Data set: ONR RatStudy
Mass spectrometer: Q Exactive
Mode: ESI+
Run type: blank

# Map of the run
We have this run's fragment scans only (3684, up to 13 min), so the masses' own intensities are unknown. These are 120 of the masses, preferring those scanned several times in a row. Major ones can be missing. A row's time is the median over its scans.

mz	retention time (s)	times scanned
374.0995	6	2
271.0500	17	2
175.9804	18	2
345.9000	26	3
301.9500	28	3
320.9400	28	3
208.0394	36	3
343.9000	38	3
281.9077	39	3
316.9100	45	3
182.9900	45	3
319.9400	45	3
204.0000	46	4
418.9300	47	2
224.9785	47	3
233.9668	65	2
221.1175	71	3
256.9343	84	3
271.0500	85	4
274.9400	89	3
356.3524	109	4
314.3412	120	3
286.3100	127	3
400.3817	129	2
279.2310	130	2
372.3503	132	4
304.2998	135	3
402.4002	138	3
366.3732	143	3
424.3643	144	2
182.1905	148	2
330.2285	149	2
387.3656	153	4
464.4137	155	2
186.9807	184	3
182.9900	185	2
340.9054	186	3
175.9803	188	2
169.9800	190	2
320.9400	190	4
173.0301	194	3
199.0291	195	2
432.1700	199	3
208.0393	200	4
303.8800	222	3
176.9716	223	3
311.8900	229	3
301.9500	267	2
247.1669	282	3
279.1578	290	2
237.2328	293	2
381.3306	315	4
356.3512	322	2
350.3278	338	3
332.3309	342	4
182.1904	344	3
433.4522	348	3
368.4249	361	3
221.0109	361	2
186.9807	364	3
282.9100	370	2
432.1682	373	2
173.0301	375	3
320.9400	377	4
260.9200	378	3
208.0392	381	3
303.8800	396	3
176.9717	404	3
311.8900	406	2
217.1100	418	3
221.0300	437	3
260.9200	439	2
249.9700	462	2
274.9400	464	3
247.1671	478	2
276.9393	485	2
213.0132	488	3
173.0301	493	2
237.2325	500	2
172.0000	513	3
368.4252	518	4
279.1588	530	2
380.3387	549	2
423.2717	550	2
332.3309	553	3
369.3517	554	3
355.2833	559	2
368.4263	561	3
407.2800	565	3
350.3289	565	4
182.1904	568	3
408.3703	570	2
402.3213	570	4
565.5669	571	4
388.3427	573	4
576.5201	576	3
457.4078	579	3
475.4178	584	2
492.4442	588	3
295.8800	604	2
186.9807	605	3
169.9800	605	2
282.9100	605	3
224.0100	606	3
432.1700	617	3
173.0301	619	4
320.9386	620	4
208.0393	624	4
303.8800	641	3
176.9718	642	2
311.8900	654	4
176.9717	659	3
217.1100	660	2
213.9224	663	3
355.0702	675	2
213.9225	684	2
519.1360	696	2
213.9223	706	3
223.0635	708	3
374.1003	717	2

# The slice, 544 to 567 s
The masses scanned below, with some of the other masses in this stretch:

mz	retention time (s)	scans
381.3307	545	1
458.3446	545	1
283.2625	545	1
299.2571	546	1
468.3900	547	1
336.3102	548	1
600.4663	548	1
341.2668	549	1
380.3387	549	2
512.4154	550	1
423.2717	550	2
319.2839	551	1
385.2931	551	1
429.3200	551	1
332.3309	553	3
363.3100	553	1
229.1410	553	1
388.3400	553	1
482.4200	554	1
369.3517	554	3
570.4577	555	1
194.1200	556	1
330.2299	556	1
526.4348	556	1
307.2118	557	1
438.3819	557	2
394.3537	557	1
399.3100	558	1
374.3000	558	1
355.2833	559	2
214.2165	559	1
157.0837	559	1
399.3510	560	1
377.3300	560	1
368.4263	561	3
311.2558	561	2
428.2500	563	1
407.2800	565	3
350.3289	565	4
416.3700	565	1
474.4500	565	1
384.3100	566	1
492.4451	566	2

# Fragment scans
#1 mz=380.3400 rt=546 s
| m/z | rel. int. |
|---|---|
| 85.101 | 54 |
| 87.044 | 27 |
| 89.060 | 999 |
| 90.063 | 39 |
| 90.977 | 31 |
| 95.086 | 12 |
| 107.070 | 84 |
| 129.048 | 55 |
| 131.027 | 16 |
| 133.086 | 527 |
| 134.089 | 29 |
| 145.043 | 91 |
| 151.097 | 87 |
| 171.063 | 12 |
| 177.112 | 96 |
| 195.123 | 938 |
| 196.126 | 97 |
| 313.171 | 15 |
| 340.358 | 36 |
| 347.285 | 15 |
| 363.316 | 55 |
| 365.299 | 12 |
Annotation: [M+NH4]+ of C20H42O5; probably 3,6,9,12-Tetraoxatetracosan-1-ol, CCCCCCCCCCCCOCCOCCOCCOCCO or a near isomer.
Assigned peaks:
  m/z 85.101 C6H13+
  m/z 107.070 C4H11O3+
  m/z 151.097 C6H15O4+
  m/z 195.123 C8H19O5+
Chance of each structure for C20H42O5 [M+NH4]+:
  3,6,9,12-Tetraoxatetracosan-1-ol, CCCCCCCCCCCCOCCOCCOCCOCCO, p=34%
  2-[2-[2-(2-dodecan-2-yloxyethoxy)ethoxy]ethoxy]ethanol, CCCCCCCCCCC(C)OCCOCCOCCOCCO, p=9%
  2-[2-[2-(2-dodecan-3-yloxyethoxy)ethoxy]ethoxy]ethanol, CCCCCCCCCC(CC)OCCOCCOCCOCCO, p=6%
  something else, p=51%

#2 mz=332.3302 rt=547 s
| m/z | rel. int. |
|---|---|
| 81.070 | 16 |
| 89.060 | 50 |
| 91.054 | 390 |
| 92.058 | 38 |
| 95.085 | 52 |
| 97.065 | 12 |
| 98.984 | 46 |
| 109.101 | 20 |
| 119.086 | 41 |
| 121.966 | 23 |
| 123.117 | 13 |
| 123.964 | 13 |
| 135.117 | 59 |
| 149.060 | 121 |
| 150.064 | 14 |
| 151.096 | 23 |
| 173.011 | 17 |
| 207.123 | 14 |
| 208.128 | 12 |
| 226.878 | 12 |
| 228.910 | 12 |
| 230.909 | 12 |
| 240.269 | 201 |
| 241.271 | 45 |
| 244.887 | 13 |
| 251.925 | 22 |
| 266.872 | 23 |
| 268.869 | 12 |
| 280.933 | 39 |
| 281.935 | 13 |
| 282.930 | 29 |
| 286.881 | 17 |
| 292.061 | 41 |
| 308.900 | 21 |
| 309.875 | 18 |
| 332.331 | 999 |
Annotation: Ion formula C23H42N+; adduct and structure open. Class: Benzene and substituted derivatives.
Assigned peaks:
  m/z 81.070 C6H9+
  m/z 91.054 C7H7+
  m/z 95.085 C7H11+
  m/z 109.101 C8H13+
  m/z 119.086 C9H11+
  m/z 135.117 C10H15+
  m/z 240.269 C16H34N+ loss of C7H8
  m/z 332.331 C23H42N+ precursor

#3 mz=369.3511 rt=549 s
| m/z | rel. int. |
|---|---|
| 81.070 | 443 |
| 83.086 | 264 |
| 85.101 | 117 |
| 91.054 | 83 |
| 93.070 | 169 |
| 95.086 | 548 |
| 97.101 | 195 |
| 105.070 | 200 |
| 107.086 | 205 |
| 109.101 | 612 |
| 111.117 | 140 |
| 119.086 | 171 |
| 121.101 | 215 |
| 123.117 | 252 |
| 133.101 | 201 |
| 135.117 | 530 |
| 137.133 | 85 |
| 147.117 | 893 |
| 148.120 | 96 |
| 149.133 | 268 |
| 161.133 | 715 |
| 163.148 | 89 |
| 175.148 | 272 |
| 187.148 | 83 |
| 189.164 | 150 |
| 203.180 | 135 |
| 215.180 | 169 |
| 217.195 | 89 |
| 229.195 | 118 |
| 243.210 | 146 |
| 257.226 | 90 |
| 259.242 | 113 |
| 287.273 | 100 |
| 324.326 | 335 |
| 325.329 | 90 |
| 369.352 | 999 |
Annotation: Ion formula C27H45+; adduct and structure open.
Assigned peaks:
  m/z 81.070 C6H9+
  m/z 83.086 C6H11+
  m/z 85.101 C6H13+
  m/z 91.054 C7H7+
  m/z 93.070 C7H9+
  m/z 95.086 C7H11+
  m/z 97.101 C7H13+
  m/z 105.070 C8H9+
  m/z 107.086 C8H11+
  m/z 109.101 C8H13+
  m/z 111.117 C8H15+
  m/z 119.086 C9H11+
  m/z 121.101 C9H13+
  m/z 123.117 C9H15+
  m/z 133.101 C10H13+
  m/z 135.117 C10H15+
  m/z 137.133 C10H17+
  m/z 147.117 C11H15+
  m/z 149.133 C11H17+
  m/z 161.133 C12H17+
  m/z 163.148 C12H19+
  m/z 175.148 C13H19+
  m/z 187.148 C14H19+
  m/z 189.164 C14H21+
  m/z 203.180 C15H23+
  m/z 215.180 C16H23+
  m/z 217.195 C16H25+
  m/z 229.195 C17H25+
  m/z 243.210 C18H27+
  m/z 257.226 C19H29+
  m/z 259.242 C19H31+
  m/z 287.273 C21H35+ loss of C6H10
  m/z 369.352 C27H45+ precursor

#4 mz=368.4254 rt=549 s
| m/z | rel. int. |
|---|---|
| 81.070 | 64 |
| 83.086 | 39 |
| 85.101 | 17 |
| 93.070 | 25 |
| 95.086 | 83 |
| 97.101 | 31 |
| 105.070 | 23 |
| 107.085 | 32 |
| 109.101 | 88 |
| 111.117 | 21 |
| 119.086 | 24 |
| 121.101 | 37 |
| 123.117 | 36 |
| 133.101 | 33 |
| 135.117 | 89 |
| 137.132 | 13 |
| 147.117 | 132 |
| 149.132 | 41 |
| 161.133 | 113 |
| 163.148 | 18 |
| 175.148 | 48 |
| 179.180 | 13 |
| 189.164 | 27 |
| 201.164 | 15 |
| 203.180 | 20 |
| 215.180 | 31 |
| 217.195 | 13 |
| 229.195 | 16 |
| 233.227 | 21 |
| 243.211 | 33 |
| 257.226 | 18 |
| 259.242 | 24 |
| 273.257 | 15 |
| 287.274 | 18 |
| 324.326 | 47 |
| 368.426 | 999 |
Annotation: Ranked ion formulas (unconfirmed): C25H54N+, score 0.34. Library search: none.

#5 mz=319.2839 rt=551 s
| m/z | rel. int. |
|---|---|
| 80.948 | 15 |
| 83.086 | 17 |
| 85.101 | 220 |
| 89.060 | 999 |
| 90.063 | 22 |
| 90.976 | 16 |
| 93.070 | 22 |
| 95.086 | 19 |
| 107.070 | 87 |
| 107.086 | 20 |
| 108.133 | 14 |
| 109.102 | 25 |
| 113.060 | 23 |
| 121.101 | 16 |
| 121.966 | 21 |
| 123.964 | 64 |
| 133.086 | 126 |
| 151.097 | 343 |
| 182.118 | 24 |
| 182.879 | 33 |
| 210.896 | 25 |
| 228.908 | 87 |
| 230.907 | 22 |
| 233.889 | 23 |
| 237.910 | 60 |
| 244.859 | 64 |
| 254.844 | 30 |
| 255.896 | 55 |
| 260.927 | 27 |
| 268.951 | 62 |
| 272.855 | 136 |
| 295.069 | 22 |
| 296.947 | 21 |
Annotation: [M+H]+ of C18H38O4; probably Triethylene Glycol Monododecyl Ether, CCCCCCCCCCCCOCCOCCOCCO or a near isomer.
Assigned peaks:
  m/z 85.101 C6H13+
  m/z 107.070 C4H11O3+
  m/z 151.097 C6H15O4+
Chance of each structure for C18H38O4 [M+H]+:
  Triethylene Glycol Monododecyl Ether, CCCCCCCCCCCCOCCOCCOCCO, p=38%
  something else, p=62%

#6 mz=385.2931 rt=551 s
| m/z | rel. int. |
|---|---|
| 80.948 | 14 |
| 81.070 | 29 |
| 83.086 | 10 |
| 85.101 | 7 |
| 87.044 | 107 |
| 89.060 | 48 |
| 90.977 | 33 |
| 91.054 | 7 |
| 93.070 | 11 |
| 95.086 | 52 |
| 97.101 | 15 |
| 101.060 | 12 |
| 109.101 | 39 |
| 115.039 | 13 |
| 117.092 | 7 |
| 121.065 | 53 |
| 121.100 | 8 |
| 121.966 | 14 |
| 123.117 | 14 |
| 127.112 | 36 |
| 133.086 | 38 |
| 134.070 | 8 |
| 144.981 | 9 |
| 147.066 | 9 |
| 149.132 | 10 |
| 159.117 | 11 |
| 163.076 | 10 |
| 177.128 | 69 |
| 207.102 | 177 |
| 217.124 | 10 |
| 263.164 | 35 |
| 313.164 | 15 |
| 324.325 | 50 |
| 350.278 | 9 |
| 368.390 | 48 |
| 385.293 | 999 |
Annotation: Appears at about the same time as scan 1, and the two masses fit one molecule, C20H42O5, as [M+NH4]+ there and [M+Na]+ here. So this ion is probably C20H42NaO5+.
Assigned peaks:
  m/z 81.070 C6H9+
  m/z 83.086 C6H11+
  m/z 85.101 C6H13+
  m/z 87.044 C4H7O2+
  m/z 93.070 C7H9+
  m/z 95.086 C7H11+
  m/z 97.101 C7H13+
  m/z 101.060 C5H9O2+
  m/z 109.101 C8H13+
  m/z 115.039 C5H7O3+
  m/z 121.065 C8H9O+
  m/z 121.100 C9H13+
  m/z 123.117 C9H15+
  m/z 127.112 C8H15O+
  m/z 147.066 C6H11O4+
  m/z 149.132 C11H17+
  m/z 159.117 C12H15+
  m/z 177.128 C12H17O+
  m/z 385.293 C20H42NaO5+ precursor

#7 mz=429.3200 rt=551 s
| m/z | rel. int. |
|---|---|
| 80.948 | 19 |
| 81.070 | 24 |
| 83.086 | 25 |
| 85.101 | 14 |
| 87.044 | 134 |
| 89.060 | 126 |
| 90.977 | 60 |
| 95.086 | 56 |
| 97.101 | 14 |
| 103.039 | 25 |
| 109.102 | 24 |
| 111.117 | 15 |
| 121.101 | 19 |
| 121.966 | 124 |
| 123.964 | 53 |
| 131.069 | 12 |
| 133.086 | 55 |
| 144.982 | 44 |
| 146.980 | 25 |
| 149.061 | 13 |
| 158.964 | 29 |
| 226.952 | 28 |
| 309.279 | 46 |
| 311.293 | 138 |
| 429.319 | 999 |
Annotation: Tentatively Laureth-5, CCCCCCCCCCCCOCCOCCOCCOCCOCCO or a related isomer (C22H46O6, [M+Na]+). This ion alone may not settle the call.
Assigned peaks:
  m/z 81.070 C6H9+
  m/z 83.086 C6H11+
  m/z 85.101 C6H13+
  m/z 87.044 C4H7O2+
  m/z 95.086 C7H11+
  m/z 97.101 C7H13+
  m/z 103.039 C4H7O3+
  m/z 109.102 C8H13+
  m/z 111.117 C8H15+
  m/z 121.101 C9H13+
  m/z 131.069 C6H11O3+
  m/z 311.293 C20H39O2+
  m/z 429.319 C22H46NaO6+ precursor

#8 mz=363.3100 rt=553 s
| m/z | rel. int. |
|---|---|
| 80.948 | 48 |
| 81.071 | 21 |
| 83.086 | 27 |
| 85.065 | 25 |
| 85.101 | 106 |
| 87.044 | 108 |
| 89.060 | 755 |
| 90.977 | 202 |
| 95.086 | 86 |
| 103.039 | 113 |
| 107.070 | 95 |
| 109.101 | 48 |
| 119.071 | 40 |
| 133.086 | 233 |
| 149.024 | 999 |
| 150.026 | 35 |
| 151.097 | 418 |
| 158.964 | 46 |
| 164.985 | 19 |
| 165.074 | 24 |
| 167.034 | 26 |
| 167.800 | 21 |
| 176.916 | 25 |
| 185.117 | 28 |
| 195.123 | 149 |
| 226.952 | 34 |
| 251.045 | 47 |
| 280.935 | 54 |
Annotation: Elutes with scan 1, and the two masses fit one molecule, C20H42O5, as [M+NH4]+ there and [M+H]+ here. That would make the ion C20H43O5+.
Assigned peaks:
  m/z 85.101 C6H13+
  m/z 87.044 C4H7O2+
  m/z 95.086 C7H11+
  m/z 103.039 C4H7O3+
  m/z 107.070 C4H11O3+
  m/z 109.101 C8H13+
  m/z 119.071 C5H11O3+
  m/z 151.097 C6H15O4+
  m/z 195.123 C8H19O5+
Chance of each structure for C20H42O5 [M+H]+:
  3,6,9,12-Tetraoxatetracosan-1-ol, CCCCCCCCCCCCOCCOCCOCCOCCO, p=21%
  2-[2-[2-[2-(3-methylundecoxy)ethoxy]ethoxy]ethoxy]ethanol, CCCCCCCCC(C)CCOCCOCCOCCOCCO, p=5%
  something else, p=74%

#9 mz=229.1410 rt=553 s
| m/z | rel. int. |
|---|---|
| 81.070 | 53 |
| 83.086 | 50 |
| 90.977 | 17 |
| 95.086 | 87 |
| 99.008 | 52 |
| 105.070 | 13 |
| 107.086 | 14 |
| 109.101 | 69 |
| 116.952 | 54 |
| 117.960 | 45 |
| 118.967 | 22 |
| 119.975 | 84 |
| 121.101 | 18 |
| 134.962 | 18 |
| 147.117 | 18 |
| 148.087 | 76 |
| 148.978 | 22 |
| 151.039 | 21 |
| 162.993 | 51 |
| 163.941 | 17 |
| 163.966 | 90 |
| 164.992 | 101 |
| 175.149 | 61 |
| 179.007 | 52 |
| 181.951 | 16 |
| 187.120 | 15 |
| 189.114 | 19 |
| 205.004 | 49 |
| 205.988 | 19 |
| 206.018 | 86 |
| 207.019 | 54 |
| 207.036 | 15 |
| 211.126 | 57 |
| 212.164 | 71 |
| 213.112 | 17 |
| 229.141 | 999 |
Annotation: No formula scored well. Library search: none.

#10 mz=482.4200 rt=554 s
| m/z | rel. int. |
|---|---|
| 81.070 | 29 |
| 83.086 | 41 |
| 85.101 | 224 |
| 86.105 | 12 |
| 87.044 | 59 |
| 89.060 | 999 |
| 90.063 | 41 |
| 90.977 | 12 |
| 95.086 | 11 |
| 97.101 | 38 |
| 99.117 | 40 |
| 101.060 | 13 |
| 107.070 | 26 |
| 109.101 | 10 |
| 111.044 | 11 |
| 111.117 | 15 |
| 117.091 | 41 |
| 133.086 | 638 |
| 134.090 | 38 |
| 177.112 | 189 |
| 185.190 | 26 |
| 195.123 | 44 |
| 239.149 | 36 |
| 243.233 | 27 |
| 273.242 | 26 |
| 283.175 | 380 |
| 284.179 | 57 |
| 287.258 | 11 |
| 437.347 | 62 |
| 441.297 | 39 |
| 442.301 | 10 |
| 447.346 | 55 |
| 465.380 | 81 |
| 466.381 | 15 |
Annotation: No formula scored well. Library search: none.

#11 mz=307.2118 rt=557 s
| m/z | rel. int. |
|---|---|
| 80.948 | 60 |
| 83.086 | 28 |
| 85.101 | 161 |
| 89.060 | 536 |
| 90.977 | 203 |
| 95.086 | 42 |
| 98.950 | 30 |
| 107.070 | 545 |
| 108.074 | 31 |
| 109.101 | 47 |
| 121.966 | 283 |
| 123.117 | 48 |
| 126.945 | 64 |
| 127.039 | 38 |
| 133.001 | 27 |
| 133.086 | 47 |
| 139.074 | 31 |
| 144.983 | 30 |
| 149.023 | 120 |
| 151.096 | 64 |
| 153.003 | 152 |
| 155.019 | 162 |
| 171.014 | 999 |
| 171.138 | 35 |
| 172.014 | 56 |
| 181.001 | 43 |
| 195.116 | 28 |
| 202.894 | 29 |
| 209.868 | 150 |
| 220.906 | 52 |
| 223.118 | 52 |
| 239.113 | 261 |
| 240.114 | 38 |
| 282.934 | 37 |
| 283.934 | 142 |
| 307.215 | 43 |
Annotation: No formula scored well. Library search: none.

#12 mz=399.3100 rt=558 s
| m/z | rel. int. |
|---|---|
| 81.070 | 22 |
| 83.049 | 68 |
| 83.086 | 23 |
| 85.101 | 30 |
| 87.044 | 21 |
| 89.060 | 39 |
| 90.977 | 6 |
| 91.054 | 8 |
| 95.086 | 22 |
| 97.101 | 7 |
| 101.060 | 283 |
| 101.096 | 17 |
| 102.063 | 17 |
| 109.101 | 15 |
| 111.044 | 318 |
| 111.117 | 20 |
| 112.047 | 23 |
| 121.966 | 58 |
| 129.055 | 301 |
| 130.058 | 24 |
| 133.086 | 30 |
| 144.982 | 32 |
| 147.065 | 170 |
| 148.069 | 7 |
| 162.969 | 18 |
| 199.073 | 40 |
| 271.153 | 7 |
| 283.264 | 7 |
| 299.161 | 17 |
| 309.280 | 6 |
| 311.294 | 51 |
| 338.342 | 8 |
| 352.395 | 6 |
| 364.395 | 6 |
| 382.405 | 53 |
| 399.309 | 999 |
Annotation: Ion C21H44NaO5+, likely [M+Na]+ of C21H44O5; structure open. This ion alone may not settle the call.
Assigned peaks:
  m/z 81.070 C6H9+
  m/z 83.049 C5H7O+
  m/z 83.086 C6H11+
  m/z 85.101 C6H13+
  m/z 87.044 C4H7O2+
  m/z 95.086 C7H11+
  m/z 101.060 C5H9O2+
  m/z 101.096 C6H13O+
  m/z 109.101 C8H13+
  m/z 111.044 C6H7O2+
  m/z 111.117 C8H15+
  m/z 129.055 C6H9O3+
  m/z 147.065 C6H11O4+
  m/z 311.294 C20H39O2+
  m/z 399.309 C21H44NaO5+ precursor

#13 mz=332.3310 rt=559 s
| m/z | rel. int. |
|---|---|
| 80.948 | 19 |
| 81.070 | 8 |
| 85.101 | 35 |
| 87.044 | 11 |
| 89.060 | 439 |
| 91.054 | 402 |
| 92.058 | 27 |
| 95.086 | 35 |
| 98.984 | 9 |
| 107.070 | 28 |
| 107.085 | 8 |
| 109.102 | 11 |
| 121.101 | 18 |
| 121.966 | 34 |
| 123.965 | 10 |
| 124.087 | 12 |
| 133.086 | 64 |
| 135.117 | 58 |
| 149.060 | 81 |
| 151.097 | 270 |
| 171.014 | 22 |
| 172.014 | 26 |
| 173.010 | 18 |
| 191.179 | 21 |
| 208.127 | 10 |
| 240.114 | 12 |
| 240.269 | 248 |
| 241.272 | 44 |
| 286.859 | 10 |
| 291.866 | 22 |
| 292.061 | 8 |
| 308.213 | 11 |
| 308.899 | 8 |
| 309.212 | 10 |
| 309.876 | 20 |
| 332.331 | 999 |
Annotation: Ion formula C23H42N+; adduct and structure open.

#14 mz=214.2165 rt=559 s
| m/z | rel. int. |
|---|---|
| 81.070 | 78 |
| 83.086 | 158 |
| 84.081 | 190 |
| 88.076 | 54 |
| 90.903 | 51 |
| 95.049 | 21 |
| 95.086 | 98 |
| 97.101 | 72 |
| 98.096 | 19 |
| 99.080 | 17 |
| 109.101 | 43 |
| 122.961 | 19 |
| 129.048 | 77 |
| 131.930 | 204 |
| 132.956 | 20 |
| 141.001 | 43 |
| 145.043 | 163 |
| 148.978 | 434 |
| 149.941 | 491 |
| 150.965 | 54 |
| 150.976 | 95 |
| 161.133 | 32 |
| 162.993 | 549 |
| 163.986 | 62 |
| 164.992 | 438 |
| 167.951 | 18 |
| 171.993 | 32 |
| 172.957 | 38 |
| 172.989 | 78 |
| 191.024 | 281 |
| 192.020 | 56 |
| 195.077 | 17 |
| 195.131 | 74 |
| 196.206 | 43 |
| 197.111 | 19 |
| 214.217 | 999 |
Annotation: Tentative composition C13H28NO+.

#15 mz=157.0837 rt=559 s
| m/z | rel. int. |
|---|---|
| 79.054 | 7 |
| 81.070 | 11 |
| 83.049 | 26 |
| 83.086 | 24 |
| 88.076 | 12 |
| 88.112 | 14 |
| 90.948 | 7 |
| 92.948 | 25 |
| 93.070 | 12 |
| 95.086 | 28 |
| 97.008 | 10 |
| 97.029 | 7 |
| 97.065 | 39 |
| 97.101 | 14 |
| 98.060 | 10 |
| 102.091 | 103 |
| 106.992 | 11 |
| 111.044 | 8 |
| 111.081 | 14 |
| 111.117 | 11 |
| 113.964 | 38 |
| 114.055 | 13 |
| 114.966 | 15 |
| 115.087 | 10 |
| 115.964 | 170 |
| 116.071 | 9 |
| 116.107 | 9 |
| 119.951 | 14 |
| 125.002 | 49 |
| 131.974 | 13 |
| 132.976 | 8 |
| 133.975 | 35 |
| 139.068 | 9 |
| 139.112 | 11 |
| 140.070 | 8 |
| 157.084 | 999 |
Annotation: Tentative composition C6H14NaO3+. This spectrum alone may not be enough to confirm it.

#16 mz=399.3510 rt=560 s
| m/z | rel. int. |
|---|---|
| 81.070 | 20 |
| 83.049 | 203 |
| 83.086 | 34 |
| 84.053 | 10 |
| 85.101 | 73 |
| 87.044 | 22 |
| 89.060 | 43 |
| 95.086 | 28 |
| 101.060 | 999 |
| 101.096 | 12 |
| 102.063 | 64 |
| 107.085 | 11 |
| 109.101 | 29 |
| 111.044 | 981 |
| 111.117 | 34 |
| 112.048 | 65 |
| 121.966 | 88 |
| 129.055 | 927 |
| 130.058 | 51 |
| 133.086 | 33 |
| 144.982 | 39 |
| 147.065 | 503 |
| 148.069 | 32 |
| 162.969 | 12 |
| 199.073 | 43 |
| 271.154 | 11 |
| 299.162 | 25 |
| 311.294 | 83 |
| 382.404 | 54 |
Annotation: Ion C24H47O4+, likely [M+H]+ of C24H46O4; structure open. Class: Fatty Acyls.
Assigned peaks:
  m/z 83.049 C5H7O+
  m/z 85.101 C6H13+
  m/z 101.060 C5H9O2+
  m/z 111.044 C6H7O2+
  m/z 129.055 C6H9O3+
  m/z 147.065 C6H11O4+
  m/z 311.294 C20H39O2+ loss of C4H8O2
Chance of each structure for C24H46O4 [M+H]+:
  bis(7-methyloctyl) hexanedioate, CC(C)CCCCCCOC(=O)CCCCC(=O)OCCCCCCC(C)C, p=20%
  dinonyl hexanedioate, CCCCCCCCCOC(=O)CCCCC(=O)OCCCCCCCCC, p=4%
  something else, p=76%

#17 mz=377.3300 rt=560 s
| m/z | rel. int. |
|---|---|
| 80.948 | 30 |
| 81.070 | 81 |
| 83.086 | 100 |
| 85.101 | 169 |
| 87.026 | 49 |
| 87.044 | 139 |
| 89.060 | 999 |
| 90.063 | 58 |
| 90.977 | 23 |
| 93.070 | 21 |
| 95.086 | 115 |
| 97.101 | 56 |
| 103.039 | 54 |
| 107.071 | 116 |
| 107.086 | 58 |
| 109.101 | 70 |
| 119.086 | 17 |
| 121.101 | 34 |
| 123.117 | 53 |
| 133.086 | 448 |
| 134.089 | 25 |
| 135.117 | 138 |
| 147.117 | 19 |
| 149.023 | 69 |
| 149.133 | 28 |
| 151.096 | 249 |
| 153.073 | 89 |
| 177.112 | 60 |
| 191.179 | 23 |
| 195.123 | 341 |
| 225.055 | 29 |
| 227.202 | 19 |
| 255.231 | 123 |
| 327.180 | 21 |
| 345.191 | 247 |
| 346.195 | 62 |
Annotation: Elutes with scan 12, and together they fit one molecule, C21H44O5, as [M+Na]+ there and [M+H]+ here. Without that clue: No formula scored well. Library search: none.

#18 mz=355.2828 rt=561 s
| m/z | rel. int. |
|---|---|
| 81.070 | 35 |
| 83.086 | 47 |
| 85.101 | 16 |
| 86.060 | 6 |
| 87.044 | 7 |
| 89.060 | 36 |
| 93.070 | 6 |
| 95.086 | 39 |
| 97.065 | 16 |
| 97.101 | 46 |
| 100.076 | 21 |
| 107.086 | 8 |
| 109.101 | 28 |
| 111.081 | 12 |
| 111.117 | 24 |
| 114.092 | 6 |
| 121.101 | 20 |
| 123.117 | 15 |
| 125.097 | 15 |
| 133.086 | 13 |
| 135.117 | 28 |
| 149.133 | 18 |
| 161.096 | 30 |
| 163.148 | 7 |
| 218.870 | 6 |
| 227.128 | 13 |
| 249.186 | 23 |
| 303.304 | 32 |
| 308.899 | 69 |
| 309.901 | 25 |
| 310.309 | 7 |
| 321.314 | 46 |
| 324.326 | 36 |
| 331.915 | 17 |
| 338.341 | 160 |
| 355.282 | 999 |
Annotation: Ion formula C19H40NaO4+; adduct and structure open. This ion alone may not settle the call.

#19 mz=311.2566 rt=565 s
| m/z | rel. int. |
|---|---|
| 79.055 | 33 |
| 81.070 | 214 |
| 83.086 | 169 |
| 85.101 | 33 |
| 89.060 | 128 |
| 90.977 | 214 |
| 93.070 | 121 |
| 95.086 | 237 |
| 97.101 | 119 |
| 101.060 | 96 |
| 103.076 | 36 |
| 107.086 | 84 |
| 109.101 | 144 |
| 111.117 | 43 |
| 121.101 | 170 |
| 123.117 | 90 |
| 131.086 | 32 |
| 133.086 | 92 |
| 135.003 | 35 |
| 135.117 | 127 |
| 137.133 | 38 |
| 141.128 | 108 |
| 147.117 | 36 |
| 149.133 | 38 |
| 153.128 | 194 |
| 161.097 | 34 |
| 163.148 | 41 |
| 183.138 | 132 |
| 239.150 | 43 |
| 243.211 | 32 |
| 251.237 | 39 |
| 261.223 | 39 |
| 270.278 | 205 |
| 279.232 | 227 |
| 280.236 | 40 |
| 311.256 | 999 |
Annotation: Ion formula C19H35O3+; adduct and structure open.
Assigned peaks:
  m/z 79.055 C6H7+
  m/z 81.070 C6H9+
  m/z 83.086 C6H11+
  m/z 85.101 C6H13+
  m/z 93.070 C7H9+
  m/z 95.086 C7H11+
  m/z 97.101 C7H13+
  m/z 101.060 C5H9O2+
  m/z 103.076 C5H11O2+
  m/z 107.086 C8H11+
  m/z 109.101 C8H13+
  m/z 111.117 C8H15+
  m/z 121.101 C9H13+
  m/z 123.117 C9H15+
  m/z 131.086 C10H11+
  m/z 135.117 C10H15+
  m/z 137.133 C10H17+
  m/z 141.128 C9H17O+
  m/z 147.117 C11H15+
  m/z 149.133 C11H17+
  m/z 153.128 C10H17O+
  m/z 161.097 C11H13O+
  m/z 163.148 C12H19+
  m/z 183.138 C11H19O2+
  m/z 243.211 C18H27+
  m/z 251.237 C17H31O+ loss of C2H4O2
  m/z 261.223 C18H29O+
  m/z 279.232 C18H31O2+ loss of CH4O
  m/z 311.256 C19H35O3+ precursor

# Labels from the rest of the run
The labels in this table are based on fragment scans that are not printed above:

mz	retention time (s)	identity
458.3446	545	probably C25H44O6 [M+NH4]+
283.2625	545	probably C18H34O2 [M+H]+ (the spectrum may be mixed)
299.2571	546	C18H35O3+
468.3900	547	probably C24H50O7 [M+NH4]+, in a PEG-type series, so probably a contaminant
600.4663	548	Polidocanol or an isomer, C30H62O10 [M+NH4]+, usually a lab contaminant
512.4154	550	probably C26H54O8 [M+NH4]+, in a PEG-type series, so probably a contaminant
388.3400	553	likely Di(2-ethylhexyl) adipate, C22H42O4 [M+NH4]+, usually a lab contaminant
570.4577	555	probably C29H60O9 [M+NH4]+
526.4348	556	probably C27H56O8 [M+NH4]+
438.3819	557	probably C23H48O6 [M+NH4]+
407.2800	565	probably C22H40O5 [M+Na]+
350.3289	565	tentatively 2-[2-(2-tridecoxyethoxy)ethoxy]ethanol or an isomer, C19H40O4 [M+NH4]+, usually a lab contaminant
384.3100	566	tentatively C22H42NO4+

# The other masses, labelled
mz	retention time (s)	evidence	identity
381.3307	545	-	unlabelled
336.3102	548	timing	probably [M+NH4]+ of the molecule that gives 319.2839 (likely Triethylene Glycol Monododecyl Ether or an isomer), usually a lab contaminant
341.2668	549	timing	probably [M+Na]+ of the molecule that gives 319.2839 (likely Triethylene Glycol Monododecyl Ether or an isomer), usually a lab contaminant
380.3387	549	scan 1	likely 3,6,9,12-Tetraoxatetracosan-1-ol or an isomer, C20H42O5 [M+NH4]+, usually a lab contaminant
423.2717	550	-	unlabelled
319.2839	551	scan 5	likely Triethylene Glycol Monododecyl Ether or an isomer, C18H38O4 [M+H]+, usually a lab contaminant
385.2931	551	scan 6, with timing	probably [M+Na]+ of the molecule that gives 380.3387 (likely 3,6,9,12-Tetraoxatetracosan-1-ol or an isomer), usually a lab contaminant
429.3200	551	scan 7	tentatively Laureth-5 or an isomer, C22H46O6 [M+Na]+, usually a lab contaminant
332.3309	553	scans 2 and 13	C23H42N+
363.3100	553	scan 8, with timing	probably [M+H]+ of the molecule that gives 380.3387 (likely 3,6,9,12-Tetraoxatetracosan-1-ol or an isomer), usually a lab contaminant
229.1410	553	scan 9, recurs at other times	unlabelled (perhaps background, or a peak's tail)
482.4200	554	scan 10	unlabelled
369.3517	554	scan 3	C27H45+
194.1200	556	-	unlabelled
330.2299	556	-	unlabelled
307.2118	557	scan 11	unlabelled
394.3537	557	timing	probably [M+NH4]+ of the molecule that gives 399.3100 (C21H44O5)
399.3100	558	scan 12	probably C21H44O5 [M+Na]+
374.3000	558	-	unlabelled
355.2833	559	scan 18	probably C19H40NaO4+
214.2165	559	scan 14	tentatively C13H28NO+
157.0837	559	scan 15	tentatively C6H14NaO3+
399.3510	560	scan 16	probably C24H46O4 [M+H]+
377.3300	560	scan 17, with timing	probably [M+H]+ of the molecule that gives 399.3100 (C21H44O5)
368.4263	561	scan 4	unlabelled
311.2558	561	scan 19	C19H35O3+
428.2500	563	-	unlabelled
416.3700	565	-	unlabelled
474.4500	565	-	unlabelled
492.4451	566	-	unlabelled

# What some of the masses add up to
- At 549 s, 3 masses probably come from one molecule, likely 3,6,9,12-Tetraoxatetracosan-1-ol or an isomer (C20H42O5), usually a lab contaminant: 380.3387 [M+NH4]+, 363.3100 [M+H]+ and 385.2931 [M+Na]+.
- At 551 s, 3 masses probably come from one molecule, likely Triethylene Glycol Monododecyl Ether or an isomer (C18H38O4), usually a lab contaminant: 319.2839 [M+H]+, 341.2668 [M+Na]+ and 336.3102 [M+NH4]+.
- At 558 s, 3 masses probably come from one molecule, C21H44O5: 399.3100 [M+Na]+, 377.3300 [M+H]+ and 394.3537 [M+NH4]+.